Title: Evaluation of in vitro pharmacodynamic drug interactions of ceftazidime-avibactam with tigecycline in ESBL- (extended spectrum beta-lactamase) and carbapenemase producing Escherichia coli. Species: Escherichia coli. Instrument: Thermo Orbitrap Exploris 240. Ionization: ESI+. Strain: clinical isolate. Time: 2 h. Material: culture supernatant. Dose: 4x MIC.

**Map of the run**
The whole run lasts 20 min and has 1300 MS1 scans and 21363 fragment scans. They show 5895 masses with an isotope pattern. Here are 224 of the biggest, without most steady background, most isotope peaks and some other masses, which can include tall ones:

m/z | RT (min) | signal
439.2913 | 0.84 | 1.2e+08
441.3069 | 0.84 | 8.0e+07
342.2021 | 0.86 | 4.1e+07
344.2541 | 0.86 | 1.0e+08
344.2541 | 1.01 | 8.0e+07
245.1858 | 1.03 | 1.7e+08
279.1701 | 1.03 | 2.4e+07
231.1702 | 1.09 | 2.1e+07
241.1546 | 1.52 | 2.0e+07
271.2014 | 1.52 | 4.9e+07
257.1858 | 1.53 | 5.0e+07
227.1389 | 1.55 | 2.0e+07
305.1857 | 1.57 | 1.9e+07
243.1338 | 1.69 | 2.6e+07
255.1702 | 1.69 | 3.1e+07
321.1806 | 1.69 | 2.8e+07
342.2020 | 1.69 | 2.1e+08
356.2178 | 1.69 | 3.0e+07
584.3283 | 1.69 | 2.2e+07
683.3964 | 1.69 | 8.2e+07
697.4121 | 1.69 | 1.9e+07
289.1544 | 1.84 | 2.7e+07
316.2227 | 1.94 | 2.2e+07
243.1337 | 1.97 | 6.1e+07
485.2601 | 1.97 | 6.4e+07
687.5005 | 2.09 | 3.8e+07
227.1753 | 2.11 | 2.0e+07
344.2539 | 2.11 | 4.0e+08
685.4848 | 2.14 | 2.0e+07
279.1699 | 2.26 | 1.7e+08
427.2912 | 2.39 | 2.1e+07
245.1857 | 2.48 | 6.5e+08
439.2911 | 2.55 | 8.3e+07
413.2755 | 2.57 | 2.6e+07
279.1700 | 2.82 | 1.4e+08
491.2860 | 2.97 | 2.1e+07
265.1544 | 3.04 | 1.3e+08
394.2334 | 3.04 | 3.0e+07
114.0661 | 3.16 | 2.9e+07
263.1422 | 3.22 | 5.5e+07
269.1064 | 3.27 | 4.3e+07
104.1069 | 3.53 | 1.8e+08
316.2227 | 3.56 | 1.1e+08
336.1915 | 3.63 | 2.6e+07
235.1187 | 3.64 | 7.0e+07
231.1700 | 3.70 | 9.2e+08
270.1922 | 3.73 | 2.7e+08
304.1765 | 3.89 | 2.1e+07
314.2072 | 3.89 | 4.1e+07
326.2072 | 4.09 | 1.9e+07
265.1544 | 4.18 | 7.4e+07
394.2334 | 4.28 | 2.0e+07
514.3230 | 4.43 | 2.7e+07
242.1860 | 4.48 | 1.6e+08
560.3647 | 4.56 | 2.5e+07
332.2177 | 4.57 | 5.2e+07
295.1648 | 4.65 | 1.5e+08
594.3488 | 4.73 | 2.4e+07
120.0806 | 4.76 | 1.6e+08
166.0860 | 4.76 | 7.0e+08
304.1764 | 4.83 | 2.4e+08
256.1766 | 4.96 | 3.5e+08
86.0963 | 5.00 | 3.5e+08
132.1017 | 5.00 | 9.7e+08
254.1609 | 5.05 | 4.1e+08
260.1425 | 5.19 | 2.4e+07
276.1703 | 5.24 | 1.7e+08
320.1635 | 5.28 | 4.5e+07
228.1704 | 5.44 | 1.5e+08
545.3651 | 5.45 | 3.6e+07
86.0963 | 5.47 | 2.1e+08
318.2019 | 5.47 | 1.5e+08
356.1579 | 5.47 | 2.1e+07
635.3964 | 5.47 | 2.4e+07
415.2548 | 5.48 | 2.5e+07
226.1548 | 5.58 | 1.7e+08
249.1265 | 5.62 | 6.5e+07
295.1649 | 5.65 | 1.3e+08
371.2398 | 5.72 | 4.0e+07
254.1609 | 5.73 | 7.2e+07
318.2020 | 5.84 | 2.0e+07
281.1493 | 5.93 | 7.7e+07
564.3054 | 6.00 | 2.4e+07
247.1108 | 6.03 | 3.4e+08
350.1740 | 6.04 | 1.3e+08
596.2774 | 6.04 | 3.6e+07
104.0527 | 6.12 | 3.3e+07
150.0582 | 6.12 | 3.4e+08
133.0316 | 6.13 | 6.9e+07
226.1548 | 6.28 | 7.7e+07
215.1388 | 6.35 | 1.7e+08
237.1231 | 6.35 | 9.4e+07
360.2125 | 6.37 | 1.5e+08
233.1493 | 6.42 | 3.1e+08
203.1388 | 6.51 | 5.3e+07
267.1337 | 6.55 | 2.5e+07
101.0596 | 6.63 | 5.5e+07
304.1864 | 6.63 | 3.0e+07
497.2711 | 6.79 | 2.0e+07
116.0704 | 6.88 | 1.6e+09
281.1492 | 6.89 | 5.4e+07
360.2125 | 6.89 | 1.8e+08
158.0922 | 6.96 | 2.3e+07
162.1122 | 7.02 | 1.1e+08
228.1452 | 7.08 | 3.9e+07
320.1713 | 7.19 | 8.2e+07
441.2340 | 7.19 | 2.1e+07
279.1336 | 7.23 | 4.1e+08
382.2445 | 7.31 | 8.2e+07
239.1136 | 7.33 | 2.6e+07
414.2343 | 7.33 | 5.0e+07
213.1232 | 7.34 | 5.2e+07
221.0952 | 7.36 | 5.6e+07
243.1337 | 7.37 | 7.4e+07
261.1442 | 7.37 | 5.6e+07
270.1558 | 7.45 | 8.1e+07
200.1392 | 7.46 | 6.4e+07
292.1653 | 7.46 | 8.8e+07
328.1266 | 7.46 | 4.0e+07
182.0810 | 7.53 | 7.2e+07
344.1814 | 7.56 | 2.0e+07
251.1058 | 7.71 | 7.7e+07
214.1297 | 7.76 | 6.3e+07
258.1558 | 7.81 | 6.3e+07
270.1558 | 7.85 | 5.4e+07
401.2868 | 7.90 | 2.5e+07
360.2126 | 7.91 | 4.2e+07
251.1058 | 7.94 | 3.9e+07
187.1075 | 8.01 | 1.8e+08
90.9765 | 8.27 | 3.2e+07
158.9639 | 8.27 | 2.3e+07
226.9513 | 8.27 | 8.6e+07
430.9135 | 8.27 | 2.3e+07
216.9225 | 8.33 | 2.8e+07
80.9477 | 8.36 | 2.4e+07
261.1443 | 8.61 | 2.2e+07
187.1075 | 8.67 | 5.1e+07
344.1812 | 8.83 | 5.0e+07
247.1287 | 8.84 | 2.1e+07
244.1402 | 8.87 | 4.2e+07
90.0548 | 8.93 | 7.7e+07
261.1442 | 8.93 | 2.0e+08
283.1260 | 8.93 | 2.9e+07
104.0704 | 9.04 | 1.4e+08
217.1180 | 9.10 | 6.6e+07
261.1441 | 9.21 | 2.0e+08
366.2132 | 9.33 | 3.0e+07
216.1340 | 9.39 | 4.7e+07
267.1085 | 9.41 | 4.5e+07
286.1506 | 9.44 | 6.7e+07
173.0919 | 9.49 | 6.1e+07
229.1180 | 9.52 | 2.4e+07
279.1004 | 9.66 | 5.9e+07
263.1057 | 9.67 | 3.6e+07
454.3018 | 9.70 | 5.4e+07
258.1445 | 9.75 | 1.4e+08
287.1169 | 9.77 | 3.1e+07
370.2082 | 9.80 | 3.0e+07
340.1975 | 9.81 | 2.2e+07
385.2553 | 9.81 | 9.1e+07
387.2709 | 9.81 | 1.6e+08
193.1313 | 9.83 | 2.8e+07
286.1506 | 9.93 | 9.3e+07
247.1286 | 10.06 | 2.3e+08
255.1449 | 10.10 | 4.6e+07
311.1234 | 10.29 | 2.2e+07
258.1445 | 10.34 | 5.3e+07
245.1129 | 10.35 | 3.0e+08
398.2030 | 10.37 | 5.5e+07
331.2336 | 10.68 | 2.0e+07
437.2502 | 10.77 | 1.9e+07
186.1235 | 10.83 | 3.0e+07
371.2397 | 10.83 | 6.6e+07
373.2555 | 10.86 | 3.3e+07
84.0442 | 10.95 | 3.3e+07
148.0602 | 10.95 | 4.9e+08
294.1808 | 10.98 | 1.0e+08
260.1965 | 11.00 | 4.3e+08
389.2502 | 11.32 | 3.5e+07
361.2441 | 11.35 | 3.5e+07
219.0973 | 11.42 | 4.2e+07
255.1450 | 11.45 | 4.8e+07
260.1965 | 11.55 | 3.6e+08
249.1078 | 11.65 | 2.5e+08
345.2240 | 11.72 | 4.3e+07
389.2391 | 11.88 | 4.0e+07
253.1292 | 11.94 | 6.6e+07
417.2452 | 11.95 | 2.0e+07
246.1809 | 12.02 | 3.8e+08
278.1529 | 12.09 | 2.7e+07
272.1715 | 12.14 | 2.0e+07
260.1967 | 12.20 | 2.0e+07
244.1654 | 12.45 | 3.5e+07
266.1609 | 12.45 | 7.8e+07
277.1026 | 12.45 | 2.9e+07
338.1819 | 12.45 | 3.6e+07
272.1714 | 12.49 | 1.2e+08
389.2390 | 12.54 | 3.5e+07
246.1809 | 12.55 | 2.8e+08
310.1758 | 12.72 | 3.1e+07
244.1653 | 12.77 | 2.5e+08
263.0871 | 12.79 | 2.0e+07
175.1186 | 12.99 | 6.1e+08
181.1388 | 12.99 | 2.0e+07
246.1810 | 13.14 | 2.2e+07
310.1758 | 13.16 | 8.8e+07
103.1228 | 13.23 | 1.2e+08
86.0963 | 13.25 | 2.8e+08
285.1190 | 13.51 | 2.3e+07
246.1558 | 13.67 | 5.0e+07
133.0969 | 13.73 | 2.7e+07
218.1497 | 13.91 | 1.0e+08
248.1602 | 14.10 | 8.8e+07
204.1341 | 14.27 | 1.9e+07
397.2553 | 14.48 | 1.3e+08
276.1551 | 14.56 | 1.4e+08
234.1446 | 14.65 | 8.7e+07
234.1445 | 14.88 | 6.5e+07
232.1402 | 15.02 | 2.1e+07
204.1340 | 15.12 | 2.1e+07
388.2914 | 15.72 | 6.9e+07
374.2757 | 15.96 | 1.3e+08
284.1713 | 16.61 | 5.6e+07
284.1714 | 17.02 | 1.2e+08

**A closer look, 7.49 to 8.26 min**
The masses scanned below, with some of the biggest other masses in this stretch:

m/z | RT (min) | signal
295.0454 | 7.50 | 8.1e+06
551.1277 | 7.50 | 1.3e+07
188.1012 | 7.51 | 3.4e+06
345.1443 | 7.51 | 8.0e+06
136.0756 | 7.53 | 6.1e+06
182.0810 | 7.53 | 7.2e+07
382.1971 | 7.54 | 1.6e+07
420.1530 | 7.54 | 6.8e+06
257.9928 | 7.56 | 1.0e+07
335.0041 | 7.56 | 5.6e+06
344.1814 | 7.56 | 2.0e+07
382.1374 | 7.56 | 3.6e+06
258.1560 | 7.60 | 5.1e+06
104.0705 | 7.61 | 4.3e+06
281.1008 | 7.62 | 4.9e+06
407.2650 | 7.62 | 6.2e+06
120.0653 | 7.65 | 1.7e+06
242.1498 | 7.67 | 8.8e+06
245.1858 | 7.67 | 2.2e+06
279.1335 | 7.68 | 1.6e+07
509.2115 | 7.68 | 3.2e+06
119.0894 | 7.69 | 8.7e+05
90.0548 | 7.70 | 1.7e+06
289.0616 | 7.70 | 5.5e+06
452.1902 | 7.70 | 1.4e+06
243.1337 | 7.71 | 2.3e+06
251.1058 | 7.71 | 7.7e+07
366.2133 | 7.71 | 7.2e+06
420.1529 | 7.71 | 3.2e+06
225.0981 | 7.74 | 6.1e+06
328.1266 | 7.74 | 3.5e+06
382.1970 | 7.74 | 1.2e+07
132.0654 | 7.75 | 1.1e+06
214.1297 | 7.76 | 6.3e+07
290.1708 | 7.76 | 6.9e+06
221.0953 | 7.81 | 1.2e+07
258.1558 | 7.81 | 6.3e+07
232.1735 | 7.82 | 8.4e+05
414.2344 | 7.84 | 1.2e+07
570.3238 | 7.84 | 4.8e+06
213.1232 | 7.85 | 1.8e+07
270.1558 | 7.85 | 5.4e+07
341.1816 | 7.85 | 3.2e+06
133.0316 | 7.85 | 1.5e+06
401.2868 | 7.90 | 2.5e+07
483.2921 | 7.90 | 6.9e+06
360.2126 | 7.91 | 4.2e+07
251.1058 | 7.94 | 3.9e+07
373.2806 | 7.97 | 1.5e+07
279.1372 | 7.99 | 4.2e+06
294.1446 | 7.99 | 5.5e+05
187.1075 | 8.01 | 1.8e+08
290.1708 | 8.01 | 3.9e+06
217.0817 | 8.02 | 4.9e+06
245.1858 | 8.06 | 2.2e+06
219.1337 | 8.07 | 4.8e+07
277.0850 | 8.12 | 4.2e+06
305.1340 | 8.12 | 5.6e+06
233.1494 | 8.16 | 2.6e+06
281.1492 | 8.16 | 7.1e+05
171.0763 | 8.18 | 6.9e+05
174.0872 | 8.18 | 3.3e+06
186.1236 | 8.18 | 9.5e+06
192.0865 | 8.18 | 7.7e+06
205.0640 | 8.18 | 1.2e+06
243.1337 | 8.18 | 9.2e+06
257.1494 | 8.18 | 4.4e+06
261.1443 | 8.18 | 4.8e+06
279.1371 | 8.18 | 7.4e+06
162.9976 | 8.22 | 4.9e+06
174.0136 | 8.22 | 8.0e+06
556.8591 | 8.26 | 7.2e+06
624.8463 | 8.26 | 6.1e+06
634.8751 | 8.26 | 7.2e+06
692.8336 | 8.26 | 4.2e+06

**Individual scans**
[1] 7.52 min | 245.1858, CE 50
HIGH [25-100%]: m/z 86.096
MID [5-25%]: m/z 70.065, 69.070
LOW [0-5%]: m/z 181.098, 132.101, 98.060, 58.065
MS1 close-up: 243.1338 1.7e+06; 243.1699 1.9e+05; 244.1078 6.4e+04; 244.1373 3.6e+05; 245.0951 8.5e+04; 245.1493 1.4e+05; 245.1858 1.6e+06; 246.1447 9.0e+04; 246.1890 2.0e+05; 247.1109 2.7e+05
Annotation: [M+H]+ of C12H24N2O3; a weak lead is H-Leu-Ile-OH, CCC(C)C(NC(=O)C(N)CC(C)C)C(=O)O or something close to it. Confidence 0.58. Likely class: Carboxylic acids and derivatives.
Annotated peaks:
69.070: C5H9+
70.065: C4H8N+
86.096: C5H12N+

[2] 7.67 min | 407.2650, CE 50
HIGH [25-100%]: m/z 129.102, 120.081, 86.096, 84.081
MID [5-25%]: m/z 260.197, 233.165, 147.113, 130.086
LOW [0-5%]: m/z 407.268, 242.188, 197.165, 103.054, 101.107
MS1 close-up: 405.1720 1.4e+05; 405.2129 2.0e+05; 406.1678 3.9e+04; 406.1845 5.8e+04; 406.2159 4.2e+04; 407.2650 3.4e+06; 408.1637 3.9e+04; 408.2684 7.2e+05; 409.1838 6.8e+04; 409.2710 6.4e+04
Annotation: [M+H]+ of C21H34N4O4; a weak lead is phenylalanylleucyllysine, CC(C)CC(NC(=O)C(N)Cc1ccccc1)C(=O)NC(CCCCN)C(=O)O or something close to it. Confidence 0.68. Likely class: Polypeptides.
Annotated peaks:
84.081: C5H10N+
86.096: C5H12N+
120.081: C8H10N+
129.102: C6H13N2O+
130.086: C6H12NO2+
147.113: C6H15N2O2+
233.165: C14H21N2O+
260.197: C12H26N3O3+
407.268: C21H35N4O4+ (precursor)

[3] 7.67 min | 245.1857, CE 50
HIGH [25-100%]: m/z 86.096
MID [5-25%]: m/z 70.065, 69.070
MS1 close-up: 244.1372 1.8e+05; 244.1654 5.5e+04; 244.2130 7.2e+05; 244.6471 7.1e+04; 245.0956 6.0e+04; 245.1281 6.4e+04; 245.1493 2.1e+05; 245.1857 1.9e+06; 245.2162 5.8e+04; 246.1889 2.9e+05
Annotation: [M+H]+ of C12H24N2O3; a weak lead is H-Leu-Ile-OH, CCC(C)C(NC(=O)C(N)CC(C)C)C(=O)O or something close to it. Confidence 0.57. Likely class: Carboxylic acids and derivatives.
Annotated peaks:
69.070: C5H9+
70.065: C4H8N+
86.096: C5H12N+

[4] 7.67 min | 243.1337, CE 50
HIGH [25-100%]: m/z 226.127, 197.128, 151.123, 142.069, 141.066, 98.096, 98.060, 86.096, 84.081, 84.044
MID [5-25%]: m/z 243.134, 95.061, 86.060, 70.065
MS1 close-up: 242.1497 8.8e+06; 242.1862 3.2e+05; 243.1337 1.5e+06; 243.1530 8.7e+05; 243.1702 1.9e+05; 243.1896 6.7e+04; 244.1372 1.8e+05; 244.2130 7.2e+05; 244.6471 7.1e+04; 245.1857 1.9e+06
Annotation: C11H19N2O4+; most likely C11H18N2O4 as [M+H]+. No structure assigned. Confidence 0.90.
Annotated peaks:
70.065: C4H8N+
84.044: C4H6NO+
84.081: C5H10N+
86.060: C4H8NO+
86.096: C5H12N+
95.061: C5H7N2+
98.060: C5H8NO+
98.096: C6H12N+
141.066: C6H9N2O2+
151.123: C9H15N2+
197.128: C10H17N2O2+
243.134: C11H19N2O4+ (precursor)

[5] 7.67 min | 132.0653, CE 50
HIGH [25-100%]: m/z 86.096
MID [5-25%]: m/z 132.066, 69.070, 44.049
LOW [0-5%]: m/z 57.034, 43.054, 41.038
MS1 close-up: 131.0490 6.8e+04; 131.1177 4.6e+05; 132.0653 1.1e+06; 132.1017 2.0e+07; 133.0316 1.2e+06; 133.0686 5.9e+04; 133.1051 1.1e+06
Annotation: Ion formula C5H10NO3+; adduct and structure open. Some main peaks are unassigned, so the spectrum may be mixed. The spectrum may be mixed.

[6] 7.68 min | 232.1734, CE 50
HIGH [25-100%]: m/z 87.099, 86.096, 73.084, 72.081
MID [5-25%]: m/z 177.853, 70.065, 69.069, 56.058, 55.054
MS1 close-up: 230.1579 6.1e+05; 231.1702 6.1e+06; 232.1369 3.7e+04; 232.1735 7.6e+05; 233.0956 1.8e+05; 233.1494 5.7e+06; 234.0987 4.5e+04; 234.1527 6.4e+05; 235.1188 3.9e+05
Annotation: [M+H]+ of C11H22N2O3; a weak lead is ValylIsoleucine, CCC(C)C(NC(=O)C(N)C(C)C)C(=O)O or something close to it. The selected precursor is its M+1 isotope peak. Confidence 0.51.

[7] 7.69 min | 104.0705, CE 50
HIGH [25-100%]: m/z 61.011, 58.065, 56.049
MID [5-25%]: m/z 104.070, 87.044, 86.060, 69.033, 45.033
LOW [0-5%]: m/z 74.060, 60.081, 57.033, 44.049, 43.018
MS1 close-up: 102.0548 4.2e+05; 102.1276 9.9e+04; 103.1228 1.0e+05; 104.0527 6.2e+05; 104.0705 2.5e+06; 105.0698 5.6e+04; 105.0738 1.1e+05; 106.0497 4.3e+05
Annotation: C4H10NO2+; most likely C4H9NO2 as [M+H]+. No structure assigned. Confidence 0.85.
Annotated peaks:
43.018: C2H3O+
45.033: C2H5O+
56.049: C3H6N+
58.065: C3H8N+
69.033: C4H5O+
74.060: C3H8NO+
86.060: C4H8NO+
87.044: C4H7O2+
104.070: C4H10NO2+ (precursor)
Chance of each structure for C4H9NO2 [M+H]+:
(3-aminooxetan-3-yl)methanol, NC1(CO)COC1 (0.11)
not listed (0.89)

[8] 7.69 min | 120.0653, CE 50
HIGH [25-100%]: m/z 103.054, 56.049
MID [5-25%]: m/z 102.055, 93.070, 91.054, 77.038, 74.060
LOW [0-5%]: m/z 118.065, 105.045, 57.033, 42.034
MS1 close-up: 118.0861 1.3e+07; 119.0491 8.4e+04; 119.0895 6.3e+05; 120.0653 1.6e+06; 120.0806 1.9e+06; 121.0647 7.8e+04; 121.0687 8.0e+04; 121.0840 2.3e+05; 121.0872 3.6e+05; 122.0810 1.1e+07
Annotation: Ion formula C4H10NO3+; adduct and structure open. The spectrum may be mixed.

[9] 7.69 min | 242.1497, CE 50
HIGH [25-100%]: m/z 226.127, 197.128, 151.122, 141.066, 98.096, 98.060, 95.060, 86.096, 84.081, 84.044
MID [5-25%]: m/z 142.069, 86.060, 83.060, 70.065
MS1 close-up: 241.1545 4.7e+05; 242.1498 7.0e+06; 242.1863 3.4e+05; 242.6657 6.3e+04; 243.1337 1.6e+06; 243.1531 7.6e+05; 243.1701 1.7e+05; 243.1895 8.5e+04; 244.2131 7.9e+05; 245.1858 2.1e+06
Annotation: C11H20N3O3+; most likely C11H19N3O3 as [M+H]+. No structure assigned. Confidence 0.84. Likely class: Carboxylic acids and derivatives. A better scan would help confirm this.
Annotated peaks:
70.065: C4H8N+
83.060: C4H7N2+
84.044: C4H6NO+
84.081: C5H10N+
86.060: C4H8NO+
86.096: C5H12N+
95.060: C5H7N2+
98.060: C5H8NO+
98.096: C6H12N+
141.066: C6H9N2O2+
151.122: C9H15N2+
197.128: C10H17N2O2+
Chance of each structure for C11H19N3O3 [M+H]+:
NCCCCC1NC(=O)C2CC(O)CN2C1=O (in silico) (0.11)
not listed (0.89)

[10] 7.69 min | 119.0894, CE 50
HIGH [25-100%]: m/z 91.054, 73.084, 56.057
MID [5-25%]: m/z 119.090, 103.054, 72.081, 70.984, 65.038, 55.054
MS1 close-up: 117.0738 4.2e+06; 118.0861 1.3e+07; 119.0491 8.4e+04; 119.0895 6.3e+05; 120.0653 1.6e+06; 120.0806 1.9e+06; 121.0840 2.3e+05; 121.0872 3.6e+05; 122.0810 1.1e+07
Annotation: Mass differences fit CH2O2 to 73.084.

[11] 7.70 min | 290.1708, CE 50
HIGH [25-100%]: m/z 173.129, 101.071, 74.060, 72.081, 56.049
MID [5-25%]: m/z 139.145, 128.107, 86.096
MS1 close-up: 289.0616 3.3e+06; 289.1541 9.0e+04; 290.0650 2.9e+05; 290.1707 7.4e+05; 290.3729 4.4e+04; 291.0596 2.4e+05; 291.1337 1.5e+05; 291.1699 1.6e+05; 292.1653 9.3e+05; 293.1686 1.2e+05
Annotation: [M+H]+ of C12H23N3O5; a weak lead is Thr-Val-Ala, CC(NC(=O)C(NC(=O)C(N)C(C)O)C(C)C)C(=O)O or something close to it. Confidence 0.61.
Annotated peaks:
56.049: C3H6N+
72.081: C4H10N+
74.060: C3H8NO+
86.096: C5H12N+
101.071: C4H9N2O+
128.107: C7H14NO+
173.129: C8H17N2O2+

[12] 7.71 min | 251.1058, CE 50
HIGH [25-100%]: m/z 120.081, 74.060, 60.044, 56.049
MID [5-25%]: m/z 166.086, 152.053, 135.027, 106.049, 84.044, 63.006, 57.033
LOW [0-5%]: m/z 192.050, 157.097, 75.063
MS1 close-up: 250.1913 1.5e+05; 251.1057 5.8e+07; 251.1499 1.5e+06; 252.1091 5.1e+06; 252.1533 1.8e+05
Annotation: [M+H]+ of C9H18N2O4S; a weak lead is Thr-Met, CSCCC(NC(=O)C(N)C(C)O)C(=O)O or something close to it. Confidence 0.58.
Annotated peaks:
56.049: C3H6N+
57.033: C3H5O+
60.044: C2H6NO+
74.060: C3H8NO+
84.044: C4H6NO+
120.081: C8H10N+
152.053: C8H10NS+
157.097: C7H13N2O2+
166.086: C9H12NO2+
Chance of each structure for C9H18N2O4S [M+H]+:
Thr-Met, CSCCC(NC(=O)C(N)C(C)O)C(=O)O (0.11)
not listed (0.89)

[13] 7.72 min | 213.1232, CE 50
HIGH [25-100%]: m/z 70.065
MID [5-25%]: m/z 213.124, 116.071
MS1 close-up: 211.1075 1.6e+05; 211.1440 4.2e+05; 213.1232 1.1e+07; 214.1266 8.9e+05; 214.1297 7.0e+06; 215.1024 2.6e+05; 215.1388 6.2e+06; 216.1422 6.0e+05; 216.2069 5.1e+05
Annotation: [M+H]+ of C10H16N2O3; a weak lead is Pro-Pro, O=C(O)C1CCCN1C(=O)C1CCCN1 or something close to it. Confidence 0.60. Likely class: Carboxylic acids and derivatives.
Annotated peaks:
70.065: C4H8N+
116.071: C5H10NO2+
213.124: C10H17N2O3+ (precursor)

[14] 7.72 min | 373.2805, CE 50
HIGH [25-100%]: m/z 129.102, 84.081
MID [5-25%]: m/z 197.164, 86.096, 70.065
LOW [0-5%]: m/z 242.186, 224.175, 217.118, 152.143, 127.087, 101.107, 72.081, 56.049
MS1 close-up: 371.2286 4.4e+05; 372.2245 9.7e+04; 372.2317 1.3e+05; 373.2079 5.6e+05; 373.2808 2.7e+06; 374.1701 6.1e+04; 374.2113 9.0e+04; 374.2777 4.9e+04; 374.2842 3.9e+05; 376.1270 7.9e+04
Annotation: [M+H]+ of C18H36N4O4; a weak lead is Leu-Lys-Leu, CC(C)CC(N)C(=O)NC(CCCCN)C(=O)NC(CC(C)C)C(=O)O or something close to it. Confidence 0.53. Likely class: Polypeptides.
Annotated peaks:
70.065: C4H8N+
84.081: C5H10N+
86.096: C5H12N+
129.102: C6H13N2O+
197.164: C11H21N2O+

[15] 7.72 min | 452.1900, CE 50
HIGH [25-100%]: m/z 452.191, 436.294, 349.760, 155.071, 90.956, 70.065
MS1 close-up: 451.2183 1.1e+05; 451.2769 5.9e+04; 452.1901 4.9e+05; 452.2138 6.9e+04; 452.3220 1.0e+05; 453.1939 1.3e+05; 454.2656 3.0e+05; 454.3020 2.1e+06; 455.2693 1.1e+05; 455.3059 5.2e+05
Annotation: [M+K]+ of C18H31N5O6; a weak lead is CC(N)C(=O)NC(C(=O)NCC(=O)N1CCCC1C(=O)NC(C)C(=O)O)C(C)C or something close to it. Confidence 0.50. Likely class: Polypeptides. Another ion of the same compound would help confirm this.
Annotated peaks:
70.065: C4H8N+
155.071: C8H11O3+
452.191: C18H31KN5O6+ (precursor)

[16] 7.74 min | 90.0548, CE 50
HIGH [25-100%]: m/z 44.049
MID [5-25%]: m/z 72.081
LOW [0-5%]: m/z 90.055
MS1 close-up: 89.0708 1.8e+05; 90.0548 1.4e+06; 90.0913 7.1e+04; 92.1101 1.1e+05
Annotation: C3H8NO2+; most likely C3H7NO2 as [M+H]+. No structure assigned. Confidence 0.83.
Annotated peaks:
44.049: C2H6N+
90.055: C3H8NO2+ (precursor)
Chance of each structure for C3H7NO2 [M+H]+:
Alanine, CC(N)C(=O)O (0.34)
Sarcosine, CNCC(=O)O (0.03)
not listed (0.63)

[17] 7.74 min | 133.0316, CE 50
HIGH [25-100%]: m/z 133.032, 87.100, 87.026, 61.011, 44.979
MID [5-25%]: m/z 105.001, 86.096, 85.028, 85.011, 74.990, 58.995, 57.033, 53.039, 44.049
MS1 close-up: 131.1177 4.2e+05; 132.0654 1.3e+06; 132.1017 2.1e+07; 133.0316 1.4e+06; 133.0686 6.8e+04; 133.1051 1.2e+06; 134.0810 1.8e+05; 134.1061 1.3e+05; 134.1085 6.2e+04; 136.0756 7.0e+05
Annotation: Mass differences fit CH2O2 to 87.026. By mass alone: 85.028 C4H5O2+, 57.033 C3H5O+, 53.039 C4H5+.

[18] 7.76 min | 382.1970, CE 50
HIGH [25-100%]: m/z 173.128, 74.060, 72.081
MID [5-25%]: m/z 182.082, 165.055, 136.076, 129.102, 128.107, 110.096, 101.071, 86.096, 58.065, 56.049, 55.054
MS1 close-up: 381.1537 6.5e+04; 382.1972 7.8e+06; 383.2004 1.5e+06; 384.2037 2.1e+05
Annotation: C18H28N3O6+; most likely C18H27N3O6 as [M+H]+. No structure assigned. Confidence 1.00. Likely class: Polypeptides.
Annotated peaks:
55.054: C4H7+
56.049: C3H6N+
58.065: C3H8N+
72.081: C4H10N+
74.060: C3H8NO+
86.096: C5H12N+
101.071: C4H9N2O+
110.096: C7H12N+
128.107: C7H14NO+
129.102: C6H13N2O+
136.076: C8H10NO+
165.055: C9H9O3+
173.128: C8H17N2O2+
182.082: C9H12NO3+
Chance of each structure for C18H27N3O6 [M+H]+:
Thr-Val-Tyr, CC(C)C(NC(=O)C(N)C(C)O)C(=O)NC(Cc1ccc(O)cc1)C(=O)O (0.50)
Val-Thr-Tyr, CC(C)C(N)C(=O)NC(C(=O)NC(Cc1ccc(O)cc1)C(=O)O)C(C)O (0.04)
not listed (0.46)

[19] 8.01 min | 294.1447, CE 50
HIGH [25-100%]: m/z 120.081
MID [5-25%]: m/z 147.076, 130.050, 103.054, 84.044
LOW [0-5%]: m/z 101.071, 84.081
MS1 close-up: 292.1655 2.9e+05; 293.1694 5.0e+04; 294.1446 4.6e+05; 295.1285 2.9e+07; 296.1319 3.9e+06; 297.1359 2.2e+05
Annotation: [M+H]+ of C14H19N3O4: Phe-Gln, NC(=O)CCC(NC(=O)C(N)Cc1ccccc1)C(=O)O, or an isomer much like it. Confidence 0.91. Likely class: Carboxylic acids and derivatives.
Annotated peaks:
84.044: C4H6NO+
103.054: C8H7+
120.081: C8H10N+
130.050: C5H8NO3+
147.076: C5H11N2O3+

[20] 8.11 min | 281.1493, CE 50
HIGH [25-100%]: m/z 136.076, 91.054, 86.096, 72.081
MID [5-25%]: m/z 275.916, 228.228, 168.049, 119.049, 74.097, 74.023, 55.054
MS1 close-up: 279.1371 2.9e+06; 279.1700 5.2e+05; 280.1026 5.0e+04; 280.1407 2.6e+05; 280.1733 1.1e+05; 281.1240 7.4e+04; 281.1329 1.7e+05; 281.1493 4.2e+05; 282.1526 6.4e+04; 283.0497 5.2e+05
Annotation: Ion formula C14H21N2O4+; adduct and structure open. Confidence 1.00. Likely class: Carboxylic acids and derivatives.
Annotated peaks:
55.054: C4H7+
72.081: C4H10N+
74.023: C2H4NO2+
74.097: C4H12N+
86.096: C5H12N+
91.054: C7H7+
119.049: C8H7O+
136.076: C8H10NO+

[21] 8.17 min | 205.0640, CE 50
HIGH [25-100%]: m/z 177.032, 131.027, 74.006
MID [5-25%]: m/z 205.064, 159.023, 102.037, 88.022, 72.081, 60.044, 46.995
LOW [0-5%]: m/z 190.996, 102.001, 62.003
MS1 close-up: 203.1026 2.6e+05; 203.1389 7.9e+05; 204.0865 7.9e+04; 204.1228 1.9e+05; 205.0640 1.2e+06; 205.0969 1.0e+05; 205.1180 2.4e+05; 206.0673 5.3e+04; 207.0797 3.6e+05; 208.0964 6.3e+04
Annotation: Ion formula C7H13N2O3S+; adduct and structure open. Confidence 0.97. Likely class: Carboxylic acids and derivatives.
Annotated peaks:
46.995: CH3S+
60.044: C2H6NO+
72.081: C4H10N+
74.006: C2H4NS+
88.022: C3H6NS+
102.001: C3H4NOS+
102.037: C4H8NS+
131.027: C4H7N2OS+
159.023: C5H7N2O2S+
177.032: C5H9N2O3S+
205.064: C7H13N2O3S+ (precursor)

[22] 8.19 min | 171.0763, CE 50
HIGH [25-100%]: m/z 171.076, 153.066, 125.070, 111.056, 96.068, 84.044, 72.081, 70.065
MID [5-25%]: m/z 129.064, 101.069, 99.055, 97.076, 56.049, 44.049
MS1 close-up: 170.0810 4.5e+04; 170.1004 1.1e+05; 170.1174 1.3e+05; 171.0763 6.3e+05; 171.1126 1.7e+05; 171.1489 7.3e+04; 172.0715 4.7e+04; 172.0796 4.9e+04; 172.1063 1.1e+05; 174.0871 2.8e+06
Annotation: Ion formula C7H11N2O3+; adduct and structure open. Confidence 1.00.
Annotated peaks:
44.049: C2H6N+
56.049: C3H6N+
70.065: C4H8N+
72.081: C4H10N+
84.044: C4H6NO+
97.076: C5H9N2+
99.055: C4H7N2O+
111.056: C5H7N2O+
125.070: C6H9N2O+
153.066: C7H9N2O2+
171.076: C7H11N2O3+ (precursor)

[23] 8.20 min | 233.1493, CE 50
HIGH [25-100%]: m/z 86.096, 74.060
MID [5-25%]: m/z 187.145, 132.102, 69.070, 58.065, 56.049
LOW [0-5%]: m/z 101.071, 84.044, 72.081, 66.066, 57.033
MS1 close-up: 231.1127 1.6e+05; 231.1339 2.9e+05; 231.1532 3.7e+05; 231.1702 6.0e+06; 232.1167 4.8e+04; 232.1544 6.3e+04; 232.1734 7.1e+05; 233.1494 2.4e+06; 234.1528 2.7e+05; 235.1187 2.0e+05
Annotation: C10H21N2O4+; most likely C10H20N2O4 as [M+H]+. No structure assigned. Confidence 0.98. Likely class: Carboxylic acids and derivatives.
Annotated peaks:
56.049: C3H6N+
58.065: C3H8N+
69.070: C5H9+
74.060: C3H8NO+
84.044: C4H6NO+
86.096: C5H12N+
132.102: C6H14NO2+
187.145: C9H19N2O2+

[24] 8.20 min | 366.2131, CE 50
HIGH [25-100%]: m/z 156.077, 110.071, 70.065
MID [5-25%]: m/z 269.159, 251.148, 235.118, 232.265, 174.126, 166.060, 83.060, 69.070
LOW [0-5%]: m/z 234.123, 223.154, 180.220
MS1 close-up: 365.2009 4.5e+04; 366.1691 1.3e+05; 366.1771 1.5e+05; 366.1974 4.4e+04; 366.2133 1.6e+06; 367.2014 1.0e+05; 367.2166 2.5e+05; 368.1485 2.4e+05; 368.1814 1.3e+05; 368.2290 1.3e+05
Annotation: C17H28N5O4+; most likely C17H27N5O4 as [M+H]+. No structure assigned. Confidence 0.98. Likely class: Carboxylic acids and derivatives.
Annotated peaks:
69.070: C5H9+
70.065: C4H8N+
83.060: C4H7N2+
110.071: C5H8N3+
156.077: C6H10N3O2+
234.123: C12H16N3O2+
235.118: C11H15N4O2+
Chance of each structure for C17H27N5O4 [M+H]+:
CC(C)CC(NC(=O)C(Cc1cnc[nH]1)NC(=O)C1CCCN1)C(=O)O (0.29)
CCC(C)C(NC(=O)C(Cc1cnc[nH]1)NC(=O)C1CCCN1)C(=O)O (0.14)
not listed (0.57)

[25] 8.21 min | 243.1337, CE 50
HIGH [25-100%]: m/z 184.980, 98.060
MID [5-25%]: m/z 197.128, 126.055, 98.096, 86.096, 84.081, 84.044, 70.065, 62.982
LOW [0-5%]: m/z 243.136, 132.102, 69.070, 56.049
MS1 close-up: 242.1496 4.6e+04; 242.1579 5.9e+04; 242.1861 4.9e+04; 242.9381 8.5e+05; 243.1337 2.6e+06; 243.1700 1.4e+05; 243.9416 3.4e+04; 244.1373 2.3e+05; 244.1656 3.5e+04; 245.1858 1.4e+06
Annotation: C11H19N2O4+; most likely C11H18N2O4 as [M+H]+. No structure assigned. Confidence 0.77. Likely class: Carboxylic acids and derivatives.
Annotated peaks:
70.065: C4H8N+
84.044: C4H6NO+
84.081: C5H10N+
86.096: C5H12N+
98.060: C5H8NO+
98.096: C6H12N+
126.055: C6H8NO2+
197.128: C10H17N2O2+
243.136: C11H19N2O4+ (precursor)

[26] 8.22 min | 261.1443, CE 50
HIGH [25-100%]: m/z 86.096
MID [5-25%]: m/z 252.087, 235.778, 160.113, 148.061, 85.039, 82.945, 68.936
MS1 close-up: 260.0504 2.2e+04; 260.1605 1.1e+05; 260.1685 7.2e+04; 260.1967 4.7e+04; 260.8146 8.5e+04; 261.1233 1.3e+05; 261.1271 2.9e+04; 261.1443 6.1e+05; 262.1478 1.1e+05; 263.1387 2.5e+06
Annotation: [M+H]+ of C11H20N2O5; a weak lead is Leu-Glu, CC(C)CC(N)C(=O)NC(CCC(=O)O)C(=O)O or something close to it. Confidence 0.52. Likely class: Carboxylic acids and derivatives.
Annotated peaks:
85.039: C3H5N2O+
86.096: C5H12N+
148.061: C5H10NO4+

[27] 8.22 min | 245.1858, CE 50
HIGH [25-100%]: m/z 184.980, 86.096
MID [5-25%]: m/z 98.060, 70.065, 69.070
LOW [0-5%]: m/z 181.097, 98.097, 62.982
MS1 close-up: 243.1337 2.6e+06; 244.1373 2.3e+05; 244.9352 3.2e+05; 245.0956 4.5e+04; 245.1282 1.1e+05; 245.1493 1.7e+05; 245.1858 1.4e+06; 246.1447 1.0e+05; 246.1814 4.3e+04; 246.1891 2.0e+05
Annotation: [M+H]+ of C12H24N2O3; a weak lead is H-Leu-Ile-OH, CCC(C)C(NC(=O)C(N)CC(C)C)C(=O)O or something close to it. Confidence 0.55.
Annotated peaks:
69.070: C5H9+
70.065: C4H8N+
86.096: C5H12N+
98.060: C5H8NO+

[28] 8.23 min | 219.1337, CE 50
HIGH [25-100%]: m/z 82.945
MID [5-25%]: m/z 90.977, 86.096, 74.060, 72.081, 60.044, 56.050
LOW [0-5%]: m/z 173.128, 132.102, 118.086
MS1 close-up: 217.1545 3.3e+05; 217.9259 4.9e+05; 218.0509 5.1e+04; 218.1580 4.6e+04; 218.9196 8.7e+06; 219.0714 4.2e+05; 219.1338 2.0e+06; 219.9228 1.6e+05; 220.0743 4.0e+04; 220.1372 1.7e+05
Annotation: C9H19N2O4+; most likely C9H18N2O4 as [M+H]+. No structure assigned. Some main peaks are unassigned, so the spectrum may be mixed. The spectrum may be mixed.

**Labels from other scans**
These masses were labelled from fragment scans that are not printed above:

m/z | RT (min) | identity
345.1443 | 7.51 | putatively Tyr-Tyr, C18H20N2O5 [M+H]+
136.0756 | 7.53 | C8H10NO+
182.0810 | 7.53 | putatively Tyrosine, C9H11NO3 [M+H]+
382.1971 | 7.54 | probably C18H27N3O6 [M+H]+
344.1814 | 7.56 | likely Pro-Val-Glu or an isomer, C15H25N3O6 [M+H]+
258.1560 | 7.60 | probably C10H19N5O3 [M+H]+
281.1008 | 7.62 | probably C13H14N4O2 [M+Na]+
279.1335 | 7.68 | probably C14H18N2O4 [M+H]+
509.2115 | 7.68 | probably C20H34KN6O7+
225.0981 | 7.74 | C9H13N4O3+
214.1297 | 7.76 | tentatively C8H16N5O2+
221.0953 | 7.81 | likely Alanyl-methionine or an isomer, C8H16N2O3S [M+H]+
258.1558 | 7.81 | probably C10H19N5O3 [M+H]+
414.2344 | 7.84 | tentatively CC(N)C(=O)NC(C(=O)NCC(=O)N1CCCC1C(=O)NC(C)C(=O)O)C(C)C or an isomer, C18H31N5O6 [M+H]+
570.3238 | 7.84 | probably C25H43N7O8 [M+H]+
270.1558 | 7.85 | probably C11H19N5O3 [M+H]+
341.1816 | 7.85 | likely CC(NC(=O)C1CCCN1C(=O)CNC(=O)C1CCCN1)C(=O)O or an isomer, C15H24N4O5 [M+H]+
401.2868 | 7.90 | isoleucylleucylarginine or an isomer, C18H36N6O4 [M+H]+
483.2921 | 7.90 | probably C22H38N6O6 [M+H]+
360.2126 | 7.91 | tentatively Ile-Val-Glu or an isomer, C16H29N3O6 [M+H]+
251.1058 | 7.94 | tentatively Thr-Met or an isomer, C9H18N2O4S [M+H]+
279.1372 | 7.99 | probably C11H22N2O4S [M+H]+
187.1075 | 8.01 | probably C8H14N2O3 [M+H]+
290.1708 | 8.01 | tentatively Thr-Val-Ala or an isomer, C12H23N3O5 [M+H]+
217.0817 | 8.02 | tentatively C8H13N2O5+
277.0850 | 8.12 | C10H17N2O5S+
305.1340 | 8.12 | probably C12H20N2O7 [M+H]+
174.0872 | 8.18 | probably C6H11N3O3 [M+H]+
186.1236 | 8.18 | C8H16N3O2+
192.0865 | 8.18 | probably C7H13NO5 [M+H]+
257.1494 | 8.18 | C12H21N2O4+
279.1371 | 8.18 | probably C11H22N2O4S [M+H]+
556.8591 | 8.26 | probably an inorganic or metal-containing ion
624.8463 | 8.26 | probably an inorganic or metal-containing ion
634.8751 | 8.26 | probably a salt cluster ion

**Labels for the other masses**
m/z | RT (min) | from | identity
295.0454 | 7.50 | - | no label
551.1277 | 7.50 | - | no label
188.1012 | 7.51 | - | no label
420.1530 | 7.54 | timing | probably [M+K]+ of the molecule that gives 382.1971 (C18H27N3O6)
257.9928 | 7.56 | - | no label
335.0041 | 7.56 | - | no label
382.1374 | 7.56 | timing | probably [M+K]+ of the molecule that gives 344.1814 (likely Pro-Val-Glu or an isomer)
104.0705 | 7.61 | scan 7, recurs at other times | probably C4H9NO2 [M+H]+ (perhaps background, or a peak's tail)
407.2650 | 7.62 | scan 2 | tentatively phenylalanylleucyllysine or an isomer, C21H34N4O4 [M+H]+
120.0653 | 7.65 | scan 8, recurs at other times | probably C4H10NO3+ (the spectrum may be mixed) (perhaps background, or a peak's tail)
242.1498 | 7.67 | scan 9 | probably C11H19N3O3 [M+H]+
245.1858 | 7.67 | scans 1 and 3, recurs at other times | tentatively H-Leu-Ile-OH or an isomer, C12H24N2O3 [M+H]+ (perhaps background, or a peak's tail)
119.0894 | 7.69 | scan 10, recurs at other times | no label (perhaps background, or a peak's tail)
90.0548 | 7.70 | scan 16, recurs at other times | probably C3H7NO2 [M+H]+ (perhaps background, or a peak's tail)
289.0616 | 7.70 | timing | probably [M+K]+ of the molecule that gives 251.1058 (tentatively Thr-Met or an isomer)
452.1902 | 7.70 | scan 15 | tentatively CC(N)C(=O)NC(C(=O)NCC(=O)N1CCCC1C(=O)NC(C)C(=O)O)C(C)C or an isomer, C18H31N5O6 [M+K]+
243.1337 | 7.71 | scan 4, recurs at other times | probably C11H18N2O4 [M+H]+ (perhaps background, or a peak's tail)
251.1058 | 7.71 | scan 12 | tentatively Thr-Met or an isomer, C9H18N2O4S [M+H]+
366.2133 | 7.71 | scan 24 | probably C17H27N5O4 [M+H]+
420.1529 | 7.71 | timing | probably [M+K]+ of the molecule that gives 382.1970 (C18H27N3O6)
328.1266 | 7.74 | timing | probably [M+K]+ of the molecule that gives 290.1708 (tentatively Thr-Val-Ala or an isomer)
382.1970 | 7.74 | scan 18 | probably C18H27N3O6 [M+H]+
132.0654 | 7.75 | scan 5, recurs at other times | probably C5H10NO3+ (the spectrum may be mixed) (perhaps background, or a peak's tail)
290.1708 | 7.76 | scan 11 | tentatively Thr-Val-Ala or an isomer, C12H23N3O5 [M+H]+
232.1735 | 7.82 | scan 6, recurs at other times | perhaps an isotope peak of C11H23N2O3+ (perhaps background, or a peak's tail)
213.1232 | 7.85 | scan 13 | tentatively Pro-Pro or an isomer, C10H16N2O3 [M+H]+
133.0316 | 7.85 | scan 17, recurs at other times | no label (perhaps background, or a peak's tail)
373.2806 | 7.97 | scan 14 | tentatively Leu-Lys-Leu or an isomer, C18H36N4O4 [M+H]+
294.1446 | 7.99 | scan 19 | Phe-Gln or an isomer, C14H19N3O4 [M+H]+
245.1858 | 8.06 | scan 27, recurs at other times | tentatively H-Leu-Ile-OH or an isomer, C12H24N2O3 [M+H]+ (perhaps background, or a peak's tail)
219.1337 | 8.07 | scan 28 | probably C9H18N2O4 [M+H]+ (the spectrum may be mixed)
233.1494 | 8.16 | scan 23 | probably C10H20N2O4 [M+H]+
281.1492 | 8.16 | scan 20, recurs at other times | C14H21N2O4+ (perhaps background, or a peak's tail)
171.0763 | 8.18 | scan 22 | C7H11N2O3+
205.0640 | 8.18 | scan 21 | C7H13N2O3S+
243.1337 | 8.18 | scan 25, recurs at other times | probably C11H18N2O4 [M+H]+ (perhaps background, or a peak's tail)
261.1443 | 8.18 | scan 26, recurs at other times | tentatively Leu-Glu or an isomer, C11H20N2O5 [M+H]+ (perhaps background, or a peak's tail)
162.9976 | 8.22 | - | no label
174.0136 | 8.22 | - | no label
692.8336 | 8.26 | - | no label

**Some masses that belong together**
- At 7.54 min, 2 masses probably come from one molecule, C18H27N3O6: 382.1971 [M+H]+ and 420.1530 [M+K]+.
- At 7.56 min, 2 masses probably come from one molecule, likely Pro-Val-Glu or an isomer (C15H25N3O6): 344.1814 [M+H]+ and 382.1374 [M+K]+.
- At 7.71 min, 2 masses probably come from one molecule, tentatively Thr-Met or an isomer (C9H18N2O4S): 251.1058 [M+H]+ and 289.0616 [M+K]+.
- At 7.74 min, 2 masses probably come from one molecule, C18H27N3O6: 382.1970 [M+H]+ and 420.1529 [M+K]+.
- At 7.76 min, 2 masses probably come from one molecule, tentatively Thr-Val-Ala or an isomer (C12H23N3O5): 290.1708 [M+H]+ and 328.1266 [M+K]+.